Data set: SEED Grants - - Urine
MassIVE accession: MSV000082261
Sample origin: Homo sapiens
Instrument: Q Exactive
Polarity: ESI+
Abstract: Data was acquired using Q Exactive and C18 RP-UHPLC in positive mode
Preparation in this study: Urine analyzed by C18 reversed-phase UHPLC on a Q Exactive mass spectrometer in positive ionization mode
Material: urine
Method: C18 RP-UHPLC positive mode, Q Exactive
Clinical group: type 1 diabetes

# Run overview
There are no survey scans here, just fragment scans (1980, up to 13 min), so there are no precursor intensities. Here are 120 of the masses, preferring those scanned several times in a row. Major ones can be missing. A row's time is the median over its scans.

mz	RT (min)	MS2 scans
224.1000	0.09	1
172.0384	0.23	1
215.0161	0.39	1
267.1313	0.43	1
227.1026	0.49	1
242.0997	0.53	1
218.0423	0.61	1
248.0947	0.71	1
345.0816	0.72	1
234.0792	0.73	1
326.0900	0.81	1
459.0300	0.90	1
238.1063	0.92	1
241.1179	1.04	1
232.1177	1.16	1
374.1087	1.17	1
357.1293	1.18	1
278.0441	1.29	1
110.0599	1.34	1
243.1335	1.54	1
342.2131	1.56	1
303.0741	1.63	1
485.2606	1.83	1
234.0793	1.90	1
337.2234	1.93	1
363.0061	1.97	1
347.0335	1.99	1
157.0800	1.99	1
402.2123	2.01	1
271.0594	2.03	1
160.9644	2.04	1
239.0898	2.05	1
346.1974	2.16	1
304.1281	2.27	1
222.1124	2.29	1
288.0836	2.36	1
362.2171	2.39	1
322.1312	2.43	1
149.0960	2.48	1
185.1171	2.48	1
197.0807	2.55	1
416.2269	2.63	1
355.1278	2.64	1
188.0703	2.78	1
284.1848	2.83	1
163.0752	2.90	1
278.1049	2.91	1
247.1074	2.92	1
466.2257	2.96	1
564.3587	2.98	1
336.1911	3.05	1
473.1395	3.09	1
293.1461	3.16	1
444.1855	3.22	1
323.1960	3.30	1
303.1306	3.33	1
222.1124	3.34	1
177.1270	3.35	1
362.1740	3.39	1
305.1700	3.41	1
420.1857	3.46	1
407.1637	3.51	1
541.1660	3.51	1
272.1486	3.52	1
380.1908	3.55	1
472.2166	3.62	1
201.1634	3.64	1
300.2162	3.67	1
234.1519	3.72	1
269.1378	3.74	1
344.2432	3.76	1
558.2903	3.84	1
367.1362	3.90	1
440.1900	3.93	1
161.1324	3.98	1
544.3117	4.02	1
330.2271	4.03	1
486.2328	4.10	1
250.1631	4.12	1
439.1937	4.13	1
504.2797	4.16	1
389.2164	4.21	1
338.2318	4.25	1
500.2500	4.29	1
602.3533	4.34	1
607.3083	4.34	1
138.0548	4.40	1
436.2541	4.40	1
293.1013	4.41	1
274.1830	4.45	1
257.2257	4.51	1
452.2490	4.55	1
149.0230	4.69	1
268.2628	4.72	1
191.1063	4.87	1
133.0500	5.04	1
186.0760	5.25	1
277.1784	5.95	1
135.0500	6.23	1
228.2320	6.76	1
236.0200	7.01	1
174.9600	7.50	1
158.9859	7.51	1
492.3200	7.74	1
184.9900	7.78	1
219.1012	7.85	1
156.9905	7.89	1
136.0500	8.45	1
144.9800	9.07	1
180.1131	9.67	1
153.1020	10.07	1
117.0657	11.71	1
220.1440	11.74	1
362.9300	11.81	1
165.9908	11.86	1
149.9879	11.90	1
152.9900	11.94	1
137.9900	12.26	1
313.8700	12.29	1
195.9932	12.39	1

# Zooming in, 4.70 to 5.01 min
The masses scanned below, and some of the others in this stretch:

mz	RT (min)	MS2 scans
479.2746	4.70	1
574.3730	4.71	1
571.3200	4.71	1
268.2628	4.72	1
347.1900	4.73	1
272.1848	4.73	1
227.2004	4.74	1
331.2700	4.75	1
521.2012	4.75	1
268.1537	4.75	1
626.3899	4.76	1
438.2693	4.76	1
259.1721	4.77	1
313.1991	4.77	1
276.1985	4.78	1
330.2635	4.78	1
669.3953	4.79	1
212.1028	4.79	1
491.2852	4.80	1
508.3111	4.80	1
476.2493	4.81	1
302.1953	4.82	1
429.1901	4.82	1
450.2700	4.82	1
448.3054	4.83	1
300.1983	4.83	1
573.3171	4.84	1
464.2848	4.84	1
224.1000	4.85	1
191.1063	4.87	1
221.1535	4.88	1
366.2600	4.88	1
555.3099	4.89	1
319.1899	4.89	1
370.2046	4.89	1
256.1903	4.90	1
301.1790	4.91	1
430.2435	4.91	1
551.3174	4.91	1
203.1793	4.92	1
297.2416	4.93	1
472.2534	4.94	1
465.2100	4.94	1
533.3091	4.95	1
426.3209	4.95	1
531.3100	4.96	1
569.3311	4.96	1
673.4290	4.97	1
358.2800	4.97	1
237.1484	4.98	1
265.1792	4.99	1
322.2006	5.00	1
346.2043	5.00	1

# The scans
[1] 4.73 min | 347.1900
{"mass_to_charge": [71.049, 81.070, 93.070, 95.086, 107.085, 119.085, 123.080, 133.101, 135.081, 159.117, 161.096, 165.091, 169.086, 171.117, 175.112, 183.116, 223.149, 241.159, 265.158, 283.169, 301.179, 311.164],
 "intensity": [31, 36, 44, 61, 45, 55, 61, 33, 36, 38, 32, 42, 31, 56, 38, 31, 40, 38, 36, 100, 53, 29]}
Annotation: Small ions: 171.117 C13H15+, 159.117 C12H15+, 135.081 C9H11O+, 133.101 C10H13+, 123.080 C8H11O+, 119.085 C9H11+, 107.085 C8H11+, 95.086 C7H11+, 93.070 C7H9+, 81.070 C6H9+, 71.049 C4H7O+.

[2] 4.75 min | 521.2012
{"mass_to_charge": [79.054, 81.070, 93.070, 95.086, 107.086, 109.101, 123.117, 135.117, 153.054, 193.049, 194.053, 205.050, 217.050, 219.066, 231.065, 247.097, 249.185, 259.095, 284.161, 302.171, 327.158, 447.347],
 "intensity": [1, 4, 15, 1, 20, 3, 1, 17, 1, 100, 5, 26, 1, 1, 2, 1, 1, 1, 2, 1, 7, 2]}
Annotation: Ion formula C26H33O11+; adduct and structure open. Estimated probability 0.99.
Assigned peaks:
327.158: C20H23O4+
205.050: C11H9O4+
193.049: C10H9O4+
135.117: C10H15+
107.086: C8H11+
93.070: C7H9+

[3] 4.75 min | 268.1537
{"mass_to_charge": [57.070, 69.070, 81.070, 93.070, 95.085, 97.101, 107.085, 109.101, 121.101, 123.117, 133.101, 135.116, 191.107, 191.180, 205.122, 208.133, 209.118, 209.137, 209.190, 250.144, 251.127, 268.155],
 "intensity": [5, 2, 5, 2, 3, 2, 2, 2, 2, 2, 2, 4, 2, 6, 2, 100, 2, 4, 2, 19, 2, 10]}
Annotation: Best ion formula, uncertain: C14H22NO4+. Estimated probability 0.83.
Assigned peaks:
268.155: C14H22NO4+ precursor
250.144: C14H20NO3+
208.133: C12H18NO2+
135.116: C10H15+
81.070: C6H9+
57.070: C4H9+

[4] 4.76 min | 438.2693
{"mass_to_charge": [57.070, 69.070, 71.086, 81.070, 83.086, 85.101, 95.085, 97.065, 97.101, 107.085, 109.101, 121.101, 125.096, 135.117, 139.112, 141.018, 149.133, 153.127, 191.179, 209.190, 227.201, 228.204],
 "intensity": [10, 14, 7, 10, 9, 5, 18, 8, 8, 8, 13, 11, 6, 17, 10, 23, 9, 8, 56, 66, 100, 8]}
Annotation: Likely formula C20H36O9 ([M+NH4]+, ion C20H40NO9+). Estimated probability 0.99. Likely class: Fatty Acyls.
Assigned peaks:
227.201: C14H27O2+
209.190: C14H25O+
191.179: C14H23+
153.127: C10H17O+
149.133: C11H17+
141.018: C6H5O4+
139.112: C9H15O+
135.117: C10H15+
125.096: C8H13O+
121.101: C9H13+
109.101: C8H13+
107.085: C8H11+
97.101: C7H13+
97.065: C6H9O+
95.085: C7H11+
85.101: C6H13+
83.086: C6H11+
81.070: C6H9+
71.086: C5H11+
69.070: C5H9+
57.070: C4H9+

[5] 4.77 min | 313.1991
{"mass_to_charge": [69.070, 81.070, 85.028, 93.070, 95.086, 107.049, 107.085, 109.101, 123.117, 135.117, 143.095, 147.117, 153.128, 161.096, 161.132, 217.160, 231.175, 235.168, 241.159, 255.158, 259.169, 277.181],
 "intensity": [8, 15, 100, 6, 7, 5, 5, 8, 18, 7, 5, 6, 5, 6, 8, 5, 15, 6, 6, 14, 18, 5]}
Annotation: Best ion formula, uncertain: C17H29O5+. This ion alone may not settle the call. Estimated probability 0.53.
Assigned peaks:
277.181: C17H25O3+
259.169: C17H23O2+
255.158: C14H23O4+
241.159: C17H21O+
235.168: C15H23O2+
231.175: C16H23O+
161.132: C12H17+
161.096: C11H13O+
153.128: C10H17O+
147.117: C11H15+
135.117: C10H15+
123.117: C9H15+
109.101: C8H13+
107.085: C8H11+
107.049: C7H7O+
95.086: C7H11+
93.070: C7H9+
85.028: C4H5O2+
81.070: C6H9+
69.070: C5H9+

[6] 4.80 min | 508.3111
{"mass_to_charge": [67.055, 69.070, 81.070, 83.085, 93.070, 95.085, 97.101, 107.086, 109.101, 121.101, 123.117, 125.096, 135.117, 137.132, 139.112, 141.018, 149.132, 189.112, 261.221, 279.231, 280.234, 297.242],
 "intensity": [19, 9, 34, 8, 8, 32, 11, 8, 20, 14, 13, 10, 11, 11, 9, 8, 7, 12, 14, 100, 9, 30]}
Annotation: Likely formula C24H42O10 ([M+NH4]+, ion C24H46NO10+). Estimated probability 0.97. Likely class: Fatty Acyls.
Assigned peaks:
297.242: C18H33O3+
279.231: C18H31O2+
261.221: C18H29O+
189.112: C9H17O4+
149.132: C11H17+
141.018: C6H5O4+
139.112: C9H15O+
137.132: C10H17+
135.117: C10H15+
125.096: C8H13O+
123.117: C9H15+
121.101: C9H13+
109.101: C8H13+
107.086: C8H11+
97.101: C7H13+
95.085: C7H11+
93.070: C7H9+
83.085: C6H11+
81.070: C6H9+
69.070: C5H9+
67.055: C5H7+
Chance of each structure for C24H42O10 [M+NH4]+:
12-Hydroxy-13-O-glucuronoside-octadec-9Z-enoate, CCCCCC(O)C(CC=CCCCCCCCC(=O)O)OC1OC(C(=O)O)C(O)C(O)C1O 0.11
12-O-Glucuronoside-13-hydroxyoctadec-9Z-enoate, CCCCCC(OC1OC(C(=O)O)C(O)C(O)C1O)C(O)CC=CCCCCCCCC(=O)O 0.11
9-Hydroxy-10-O-glucuronoside-12Z-octadecenoate, CCCCCC=CCC(OC1OC(C(=O)O)C(O)C(O)C1O)C(O)CCCCCCCC(=O)O 0.06
10-Hydroxy-octadec-12Z-enoate-9-glucuronide, CCCCCC=CCC(O)C(CCCCCCCC(=O)O)OC1OC(C(=O)O)C(O)C(O)C1O 0.04
none of these 0.68

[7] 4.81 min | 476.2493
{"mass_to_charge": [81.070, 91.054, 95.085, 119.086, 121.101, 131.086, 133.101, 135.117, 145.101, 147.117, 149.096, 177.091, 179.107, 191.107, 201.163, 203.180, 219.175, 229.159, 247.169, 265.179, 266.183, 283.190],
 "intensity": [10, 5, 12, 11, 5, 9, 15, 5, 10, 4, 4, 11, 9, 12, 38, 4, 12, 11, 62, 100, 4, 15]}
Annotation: Likely formula C22H34O10 ([M+NH4]+, ion C22H38NO10+). Estimated probability 0.97.
Assigned peaks:
283.190: C16H27O4+
265.179: C16H25O3+
247.169: C16H23O2+
229.159: C16H21O+
219.175: C15H23O+
201.163: C15H21+
191.107: C12H15O2+
179.107: C11H15O2+
177.091: C11H13O2+
147.117: C11H15+
145.101: C11H13+
135.117: C10H15+
133.101: C10H13+
131.086: C10H11+
121.101: C9H13+
119.086: C9H11+
95.085: C7H11+
91.054: C7H7+
81.070: C6H9+

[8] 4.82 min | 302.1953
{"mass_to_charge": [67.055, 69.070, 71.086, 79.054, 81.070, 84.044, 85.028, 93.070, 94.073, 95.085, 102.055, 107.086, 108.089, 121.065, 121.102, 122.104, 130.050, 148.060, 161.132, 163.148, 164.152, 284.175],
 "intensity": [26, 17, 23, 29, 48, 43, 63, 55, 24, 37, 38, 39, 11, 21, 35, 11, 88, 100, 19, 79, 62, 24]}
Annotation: Tentatively Glu-C10:0, CCCCCCCCCC(=O)NC(CCC(=O)O)C(=O)O (C15H27NO5, [M+H]+). Estimated probability 0.69. Likely class: Carboxylic acids and derivatives.
Assigned peaks:
163.148: C12H19+
161.132: C12H17+
148.060: C5H10NO4+
130.050: C5H8NO3+
121.102: C9H13+
121.065: C8H9O+
107.086: C8H11+
102.055: C4H8NO2+
95.085: C7H11+
93.070: C7H9+
85.028: C4H5O2+
84.044: C4H6NO+
81.070: C6H9+
79.054: C6H7+
71.086: C5H11+
69.070: C5H9+
67.055: C5H7+
Chance of each structure for C15H27NO5 [M+H]+:
Glu-C10:0, CCCCCCCCCC(=O)NC(CCC(=O)O)C(=O)O 0.69
none of these 0.31

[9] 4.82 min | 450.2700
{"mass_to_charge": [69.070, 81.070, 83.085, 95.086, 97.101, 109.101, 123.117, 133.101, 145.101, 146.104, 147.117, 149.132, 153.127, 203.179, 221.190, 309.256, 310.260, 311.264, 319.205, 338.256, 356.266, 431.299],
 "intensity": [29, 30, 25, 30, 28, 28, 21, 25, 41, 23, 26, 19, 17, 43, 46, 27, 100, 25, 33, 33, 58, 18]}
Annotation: Small ions: 153.127 C10H17O+, 149.132 C11H17+, 147.117 C11H15+, 145.101 C11H13+, 133.101 C10H13+, 123.117 C9H15+, 109.101 C8H13+, 97.101 C7H13+, 95.086 C7H11+, 83.085 C6H11+, 81.070 C6H9+, 69.070 C5H9+.

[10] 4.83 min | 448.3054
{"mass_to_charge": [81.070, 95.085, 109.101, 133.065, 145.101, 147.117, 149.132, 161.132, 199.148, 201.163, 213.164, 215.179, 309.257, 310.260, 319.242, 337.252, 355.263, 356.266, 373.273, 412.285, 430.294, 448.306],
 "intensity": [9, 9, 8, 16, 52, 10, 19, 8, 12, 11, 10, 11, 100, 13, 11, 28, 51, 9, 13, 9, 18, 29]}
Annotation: Ion formula C26H42NO5+; adduct and structure open. Estimated probability 1.00. Likely class: Steroids and steroid derivatives.
Assigned peaks:
448.306: C26H42NO5+ precursor
430.294: C26H40NO4+
412.285: C26H38NO3+
373.273: C24H37O3+
355.263: C24H35O2+
337.252: C24H33O+
319.242: C24H31+
309.257: C23H33+
215.179: C16H23+
213.164: C16H21+
201.163: C15H21+
199.148: C15H19+
161.132: C12H17+
149.132: C11H17+
147.117: C11H15+
145.101: C11H13+
133.065: C9H9O+
109.101: C8H13+
95.085: C7H11+
81.070: C6H9+

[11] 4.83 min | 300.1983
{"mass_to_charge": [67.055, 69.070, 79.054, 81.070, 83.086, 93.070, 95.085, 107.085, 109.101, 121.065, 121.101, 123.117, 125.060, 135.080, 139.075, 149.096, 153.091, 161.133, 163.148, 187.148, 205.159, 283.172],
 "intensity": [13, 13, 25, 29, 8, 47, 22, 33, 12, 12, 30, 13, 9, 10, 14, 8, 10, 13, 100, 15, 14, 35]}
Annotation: Ion formula C16H30NO2S+; adduct and structure open. Estimated probability 0.93.
Assigned peaks:
283.172: C16H27O2S+
205.159: C14H21O+
187.148: C14H19+
163.148: C12H19+
161.133: C12H17+
153.091: C9H13O2+
149.096: C10H13O+
139.075: C8H11O2+
135.080: C9H11O+
125.060: C7H9O2+
123.117: C9H15+
121.101: C9H13+
121.065: C8H9O+
109.101: C8H13+
107.085: C8H11+
95.085: C7H11+
93.070: C7H9+
83.086: C6H11+
81.070: C6H9+
79.054: C6H7+
69.070: C5H9+
67.055: C5H7+

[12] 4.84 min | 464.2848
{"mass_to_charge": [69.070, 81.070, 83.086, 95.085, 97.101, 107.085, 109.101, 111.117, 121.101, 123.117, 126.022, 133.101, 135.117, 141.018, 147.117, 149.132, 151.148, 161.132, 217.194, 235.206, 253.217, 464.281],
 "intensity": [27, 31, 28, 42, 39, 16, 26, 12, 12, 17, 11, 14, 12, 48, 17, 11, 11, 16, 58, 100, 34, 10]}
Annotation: Likely formula C22H38O9 ([M+NH4]+, ion C22H42NO9+). Estimated probability 0.91.
Assigned peaks:
464.281: C22H42NO9+ precursor
253.217: C16H29O2+
235.206: C16H27O+
217.194: C16H25+
161.132: C12H17+
151.148: C11H19+
149.132: C11H17+
147.117: C11H15+
141.018: C6H5O4+
135.117: C10H15+
133.101: C10H13+
123.117: C9H15+
121.101: C9H13+
111.117: C8H15+
109.101: C8H13+
107.085: C8H11+
97.101: C7H13+
95.085: C7H11+
83.086: C6H11+
81.070: C6H9+
69.070: C5H9+

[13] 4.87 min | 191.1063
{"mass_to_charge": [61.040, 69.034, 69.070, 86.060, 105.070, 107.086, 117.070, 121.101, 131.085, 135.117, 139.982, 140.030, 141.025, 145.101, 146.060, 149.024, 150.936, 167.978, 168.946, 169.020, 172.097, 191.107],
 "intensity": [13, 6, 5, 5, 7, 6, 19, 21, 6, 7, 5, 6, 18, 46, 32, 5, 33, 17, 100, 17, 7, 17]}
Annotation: Best ion formula, uncertain: C12H15O2+. Much of the strong signal is not assigned to this ion.

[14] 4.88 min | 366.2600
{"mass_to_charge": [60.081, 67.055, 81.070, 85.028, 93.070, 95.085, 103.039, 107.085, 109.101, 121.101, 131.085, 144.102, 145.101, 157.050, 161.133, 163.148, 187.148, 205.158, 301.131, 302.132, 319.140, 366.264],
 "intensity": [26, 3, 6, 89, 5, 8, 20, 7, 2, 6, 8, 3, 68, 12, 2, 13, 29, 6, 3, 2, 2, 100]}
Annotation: Small ions: 163.148 C12H19+, 157.050 C7H9O4+, 145.101 C11H13+, 131.085 C10H11+, 121.101 C9H13+, 107.085 C8H11+, 103.039 C4H7O3+, 95.085 C7H11+, 93.070 C7H9+, 85.028 C4H5O2+, 81.070 C6H9+, 60.081 C3H10N+. Tentative formulas, best first: C16H36N3O6+, score 0.11.

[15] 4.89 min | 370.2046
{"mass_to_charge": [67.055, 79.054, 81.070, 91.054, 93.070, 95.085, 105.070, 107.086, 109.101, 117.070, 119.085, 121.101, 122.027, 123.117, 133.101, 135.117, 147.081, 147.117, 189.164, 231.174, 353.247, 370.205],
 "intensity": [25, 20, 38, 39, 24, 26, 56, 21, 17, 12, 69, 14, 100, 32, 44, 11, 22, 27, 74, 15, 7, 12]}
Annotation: Likely formula C19H31NO4S ([M+H]+, ion C19H32NO4S+). Estimated probability 0.92.
Assigned peaks:
370.205: C19H32NO4S+ precursor
231.174: C16H23O+
189.164: C14H21+
147.117: C11H15+
147.081: C10H11O+
135.117: C10H15+
133.101: C10H13+
123.117: C9H15+
122.027: C3H8NO2S+
121.101: C9H13+
119.085: C9H11+
117.070: C9H9+
109.101: C8H13+
107.086: C8H11+
105.070: C8H9+
95.085: C7H11+
93.070: C7H9+
91.054: C7H7+
81.070: C6H9+
79.054: C6H7+
67.055: C5H7+
Chance of each structure for C19H31NO4S [M+H]+:
CCCCCCCC=CC=CC=CC(CC(=O)O)SCC(N)C(=O)O (in silico) 0.14
none of these 0.86

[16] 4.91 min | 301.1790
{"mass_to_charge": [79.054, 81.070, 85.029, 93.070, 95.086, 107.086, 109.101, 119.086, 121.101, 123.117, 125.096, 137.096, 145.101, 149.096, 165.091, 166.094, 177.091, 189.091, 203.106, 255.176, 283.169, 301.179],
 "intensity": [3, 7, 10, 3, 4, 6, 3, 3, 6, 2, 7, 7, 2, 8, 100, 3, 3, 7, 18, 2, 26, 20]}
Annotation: Ion formula C19H25O3+; adduct and structure open. Estimated probability 0.96.
Assigned peaks:
301.179: C19H25O3+ precursor
283.169: C19H23O2+
203.106: C13H15O2+
189.091: C12H13O2+
165.091: C10H13O2+
149.096: C10H13O+
137.096: C9H13O+
125.096: C8H13O+
121.101: C9H13+
107.086: C8H11+
85.029: C4H5O2+
81.070: C6H9+

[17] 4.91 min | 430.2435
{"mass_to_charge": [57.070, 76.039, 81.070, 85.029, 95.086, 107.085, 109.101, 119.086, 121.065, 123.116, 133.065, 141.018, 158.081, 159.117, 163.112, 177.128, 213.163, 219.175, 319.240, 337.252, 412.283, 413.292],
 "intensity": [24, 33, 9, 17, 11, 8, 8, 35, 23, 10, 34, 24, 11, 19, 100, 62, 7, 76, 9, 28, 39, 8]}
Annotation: Ion formula C21H36NO8+; adduct and structure open. Estimated probability 0.96.
Assigned peaks:
219.175: C15H23O+
213.163: C16H21+
177.128: C12H17O+
163.112: C11H15O+
159.117: C12H15+
158.081: C7H12NO3+
141.018: C6H5O4+
133.065: C9H9O+
123.116: C9H15+
121.065: C8H9O+
119.086: C9H11+
109.101: C8H13+
107.085: C8H11+
95.086: C7H11+
85.029: C4H5O2+
81.070: C6H9+
57.070: C4H9+

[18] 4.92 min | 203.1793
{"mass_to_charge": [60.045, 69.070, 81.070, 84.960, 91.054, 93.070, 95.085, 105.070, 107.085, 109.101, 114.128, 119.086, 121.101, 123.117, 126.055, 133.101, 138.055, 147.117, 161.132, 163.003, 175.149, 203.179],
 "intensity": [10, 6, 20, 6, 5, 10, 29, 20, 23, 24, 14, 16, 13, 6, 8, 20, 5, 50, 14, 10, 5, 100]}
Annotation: Ion formula C15H23+; adduct and structure open. Estimated probability 1.00.
Assigned peaks:
203.179: C15H23+ precursor
175.149: C13H19+
161.132: C12H17+
147.117: C11H15+
133.101: C10H13+
123.117: C9H15+
121.101: C9H13+
119.086: C9H11+
109.101: C8H13+
107.085: C8H11+
105.070: C8H9+
95.085: C7H11+
93.070: C7H9+
91.054: C7H7+
81.070: C6H9+
69.070: C5H9+

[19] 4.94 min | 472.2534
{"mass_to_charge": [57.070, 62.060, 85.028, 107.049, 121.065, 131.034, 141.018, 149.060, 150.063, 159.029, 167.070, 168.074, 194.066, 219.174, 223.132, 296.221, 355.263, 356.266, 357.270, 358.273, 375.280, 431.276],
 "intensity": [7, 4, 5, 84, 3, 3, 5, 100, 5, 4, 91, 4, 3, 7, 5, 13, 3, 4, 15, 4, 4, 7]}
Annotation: Likely formula C23H34O9 ([M+NH4]+, ion C23H38NO9+). Estimated probability 0.91.
Assigned peaks:
296.221: C17H30NO3+
223.132: C13H19O3+
219.174: C15H23O+
167.070: C9H11O3+
159.029: C6H7O5+
149.060: C9H9O2+
141.018: C6H5O4+
107.049: C7H7O+
85.028: C4H5O2+
57.070: C4H9+
Chance of each structure for C23H34O9 [M+NH4]+:
CC(C)(C)c1cc(CCC(=O)OC2OC(C(=O)O)C(O)C(O)C2O)cc(C(C)(C)C)c1O (in silico) 0.19
none of these 0.81

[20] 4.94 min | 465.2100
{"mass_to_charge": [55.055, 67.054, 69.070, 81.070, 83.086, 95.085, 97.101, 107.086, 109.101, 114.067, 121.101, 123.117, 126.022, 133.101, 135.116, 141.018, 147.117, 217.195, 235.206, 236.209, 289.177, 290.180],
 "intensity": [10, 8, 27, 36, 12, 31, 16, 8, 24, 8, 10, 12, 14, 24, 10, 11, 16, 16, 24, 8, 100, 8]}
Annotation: Best ion formula, uncertain: C22H34NaO9+. This ion alone may not settle the call. Estimated probability 0.57.
Assigned peaks:
289.177: C16H26NaO3+
235.206: C16H27O+
217.195: C16H25+
147.117: C11H15+
141.018: C6H5O4+
135.116: C10H15+
133.101: C10H13+
123.117: C9H15+
121.101: C9H13+
109.101: C8H13+
107.086: C8H11+
97.101: C7H13+
95.085: C7H11+
83.086: C6H11+
81.070: C6H9+
69.070: C5H9+
67.054: C5H7+
55.055: C4H7+

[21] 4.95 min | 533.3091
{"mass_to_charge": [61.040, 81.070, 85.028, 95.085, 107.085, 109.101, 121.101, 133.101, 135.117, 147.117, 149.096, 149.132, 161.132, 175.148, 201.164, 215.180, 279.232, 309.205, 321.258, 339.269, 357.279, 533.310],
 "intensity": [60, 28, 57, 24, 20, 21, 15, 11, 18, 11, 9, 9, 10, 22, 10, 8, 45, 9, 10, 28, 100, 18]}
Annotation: Small ions: 161.132 C12H17+, 149.096 C10H13O+, 147.117 C11H15+, 135.117 C10H15+, 133.101 C10H13+, 121.101 C9H13+, 109.101 C8H13+, 107.085 C8H11+, 95.085 C7H11+, 85.028 C4H5O2+, 81.070 C6H9+.

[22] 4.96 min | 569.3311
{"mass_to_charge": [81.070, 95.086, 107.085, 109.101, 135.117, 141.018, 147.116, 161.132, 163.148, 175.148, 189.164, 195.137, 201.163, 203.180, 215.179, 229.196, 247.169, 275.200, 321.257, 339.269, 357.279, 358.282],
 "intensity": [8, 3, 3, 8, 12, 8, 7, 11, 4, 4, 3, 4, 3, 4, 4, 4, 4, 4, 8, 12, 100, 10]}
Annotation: Putatively 23-carboxy-7-hydroxy-24-norcholan-3-yl b-D-glucopyranosiduronic acid (C30H48O10, [M+H]+): CC(CCC(=O)O)C1CCC2C3C(O)CC4CC(OC5OC(C(=O)O)C(O)C(O)C5O)CCC4(C)C3CCC12C The isomer CC(CCC(=O)O)C1CCC2C3CCC4CC(OC5OC(C(=O)O)C(O)C(O)C5O)CCC4(C)C3CC(O)C12C fits about as well.
Assigned peaks:
357.279: C24H37O2+
339.269: C24H35O+
275.200: C18H27O2+
247.169: C16H23O2+
229.196: C17H25+
215.179: C16H23+
203.180: C15H23+
201.163: C15H21+
195.137: C12H19O2+
189.164: C14H21+
175.148: C13H19+
163.148: C12H19+
161.132: C12H17+
147.116: C11H15+
141.018: C6H5O4+
135.117: C10H15+
109.101: C8H13+
107.085: C8H11+

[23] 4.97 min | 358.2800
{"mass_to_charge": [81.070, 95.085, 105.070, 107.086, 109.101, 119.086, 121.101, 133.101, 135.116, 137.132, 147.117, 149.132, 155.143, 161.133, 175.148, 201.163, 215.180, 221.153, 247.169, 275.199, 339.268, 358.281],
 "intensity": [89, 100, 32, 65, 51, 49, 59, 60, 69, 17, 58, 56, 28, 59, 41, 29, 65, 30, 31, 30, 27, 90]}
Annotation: Small ions: 155.143 C10H19O+, 149.132 C11H17+, 147.117 C11H15+, 137.132 C10H17+, 135.116 C10H15+, 133.101 C10H13+, 121.101 C9H13+, 119.086 C9H11+, 109.101 C8H13+, 107.086 C8H11+, 105.070 C8H9+, 95.085 C7H11+, 81.070 C6H9+.

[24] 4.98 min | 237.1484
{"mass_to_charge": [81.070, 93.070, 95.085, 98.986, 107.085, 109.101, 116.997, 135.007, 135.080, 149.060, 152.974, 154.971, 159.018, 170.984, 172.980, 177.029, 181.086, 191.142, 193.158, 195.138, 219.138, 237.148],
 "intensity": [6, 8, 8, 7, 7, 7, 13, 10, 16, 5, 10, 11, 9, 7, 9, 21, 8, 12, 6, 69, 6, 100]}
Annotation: Ion formula C14H21O3+; adduct and structure open. Estimated probability 0.99.
Assigned peaks:
237.148: C14H21O3+ precursor
219.138: C14H19O2+
195.138: C12H19O2+
193.158: C13H21O+
191.142: C13H19O+
181.086: C10H13O3+
149.060: C9H9O2+
135.080: C9H11O+
109.101: C8H13+
107.085: C8H11+
95.085: C7H11+
93.070: C7H9+
81.070: C6H9+

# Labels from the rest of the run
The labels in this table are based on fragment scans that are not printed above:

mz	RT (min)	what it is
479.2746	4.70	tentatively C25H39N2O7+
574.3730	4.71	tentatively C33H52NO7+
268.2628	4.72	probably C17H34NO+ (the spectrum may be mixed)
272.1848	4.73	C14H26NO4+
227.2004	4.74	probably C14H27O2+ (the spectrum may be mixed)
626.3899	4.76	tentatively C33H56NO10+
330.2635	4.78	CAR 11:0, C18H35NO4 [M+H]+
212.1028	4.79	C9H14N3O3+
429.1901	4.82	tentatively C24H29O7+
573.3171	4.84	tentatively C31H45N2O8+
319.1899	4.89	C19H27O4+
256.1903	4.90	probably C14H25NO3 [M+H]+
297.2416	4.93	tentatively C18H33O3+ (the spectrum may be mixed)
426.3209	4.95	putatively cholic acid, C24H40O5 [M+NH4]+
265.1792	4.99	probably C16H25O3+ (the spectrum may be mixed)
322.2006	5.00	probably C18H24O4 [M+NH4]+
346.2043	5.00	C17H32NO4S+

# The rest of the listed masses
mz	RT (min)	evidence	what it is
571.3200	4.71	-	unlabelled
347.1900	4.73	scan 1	unlabelled
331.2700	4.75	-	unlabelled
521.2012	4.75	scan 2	C26H33O11+
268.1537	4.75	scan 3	tentatively C14H22NO4+
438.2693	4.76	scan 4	probably C20H36O9 [M+NH4]+
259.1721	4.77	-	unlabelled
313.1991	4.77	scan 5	tentatively C17H29O5+
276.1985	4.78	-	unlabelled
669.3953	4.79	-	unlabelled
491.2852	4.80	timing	probably [M+H]+ of the molecule that gives 508.3111 (C24H42O10)
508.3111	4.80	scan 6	probably C24H42O10 [M+NH4]+
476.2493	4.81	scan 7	probably C22H34O10 [M+NH4]+
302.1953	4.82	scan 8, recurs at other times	tentatively Glu-C10:0, C15H27NO5 [M+H]+ (perhaps background, or a peak's tail)
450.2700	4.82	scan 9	unlabelled
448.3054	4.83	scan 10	C26H42NO5+
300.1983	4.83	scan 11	C16H30NO2S+
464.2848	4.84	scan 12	probably C22H38O9 [M+NH4]+
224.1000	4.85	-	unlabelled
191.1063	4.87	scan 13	tentatively C12H15O2+ (the spectrum may be mixed)
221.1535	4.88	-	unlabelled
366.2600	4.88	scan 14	unlabelled
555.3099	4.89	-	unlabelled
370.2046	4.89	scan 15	probably C19H31NO4S [M+H]+
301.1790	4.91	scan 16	C19H25O3+
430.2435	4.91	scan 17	C21H36NO8+
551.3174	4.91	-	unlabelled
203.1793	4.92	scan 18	C15H23+
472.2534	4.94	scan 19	probably C23H34O9 [M+NH4]+
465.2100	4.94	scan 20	tentatively C22H34NaO9+
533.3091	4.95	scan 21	unlabelled
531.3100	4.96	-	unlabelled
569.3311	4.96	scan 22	putatively 23-carboxy-7-hydroxy-24-norcholan-3-yl b-D-glucopyranosiduronic acid or an isomer, C30H48O10 [M+H]+
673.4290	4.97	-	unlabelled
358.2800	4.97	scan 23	unlabelled
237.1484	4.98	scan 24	C14H21O3+

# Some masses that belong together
- At 4.80 min, 2 masses probably come from one molecule, C24H42O10: 508.3111 [M+NH4]+ and 491.2852 [M+H]+.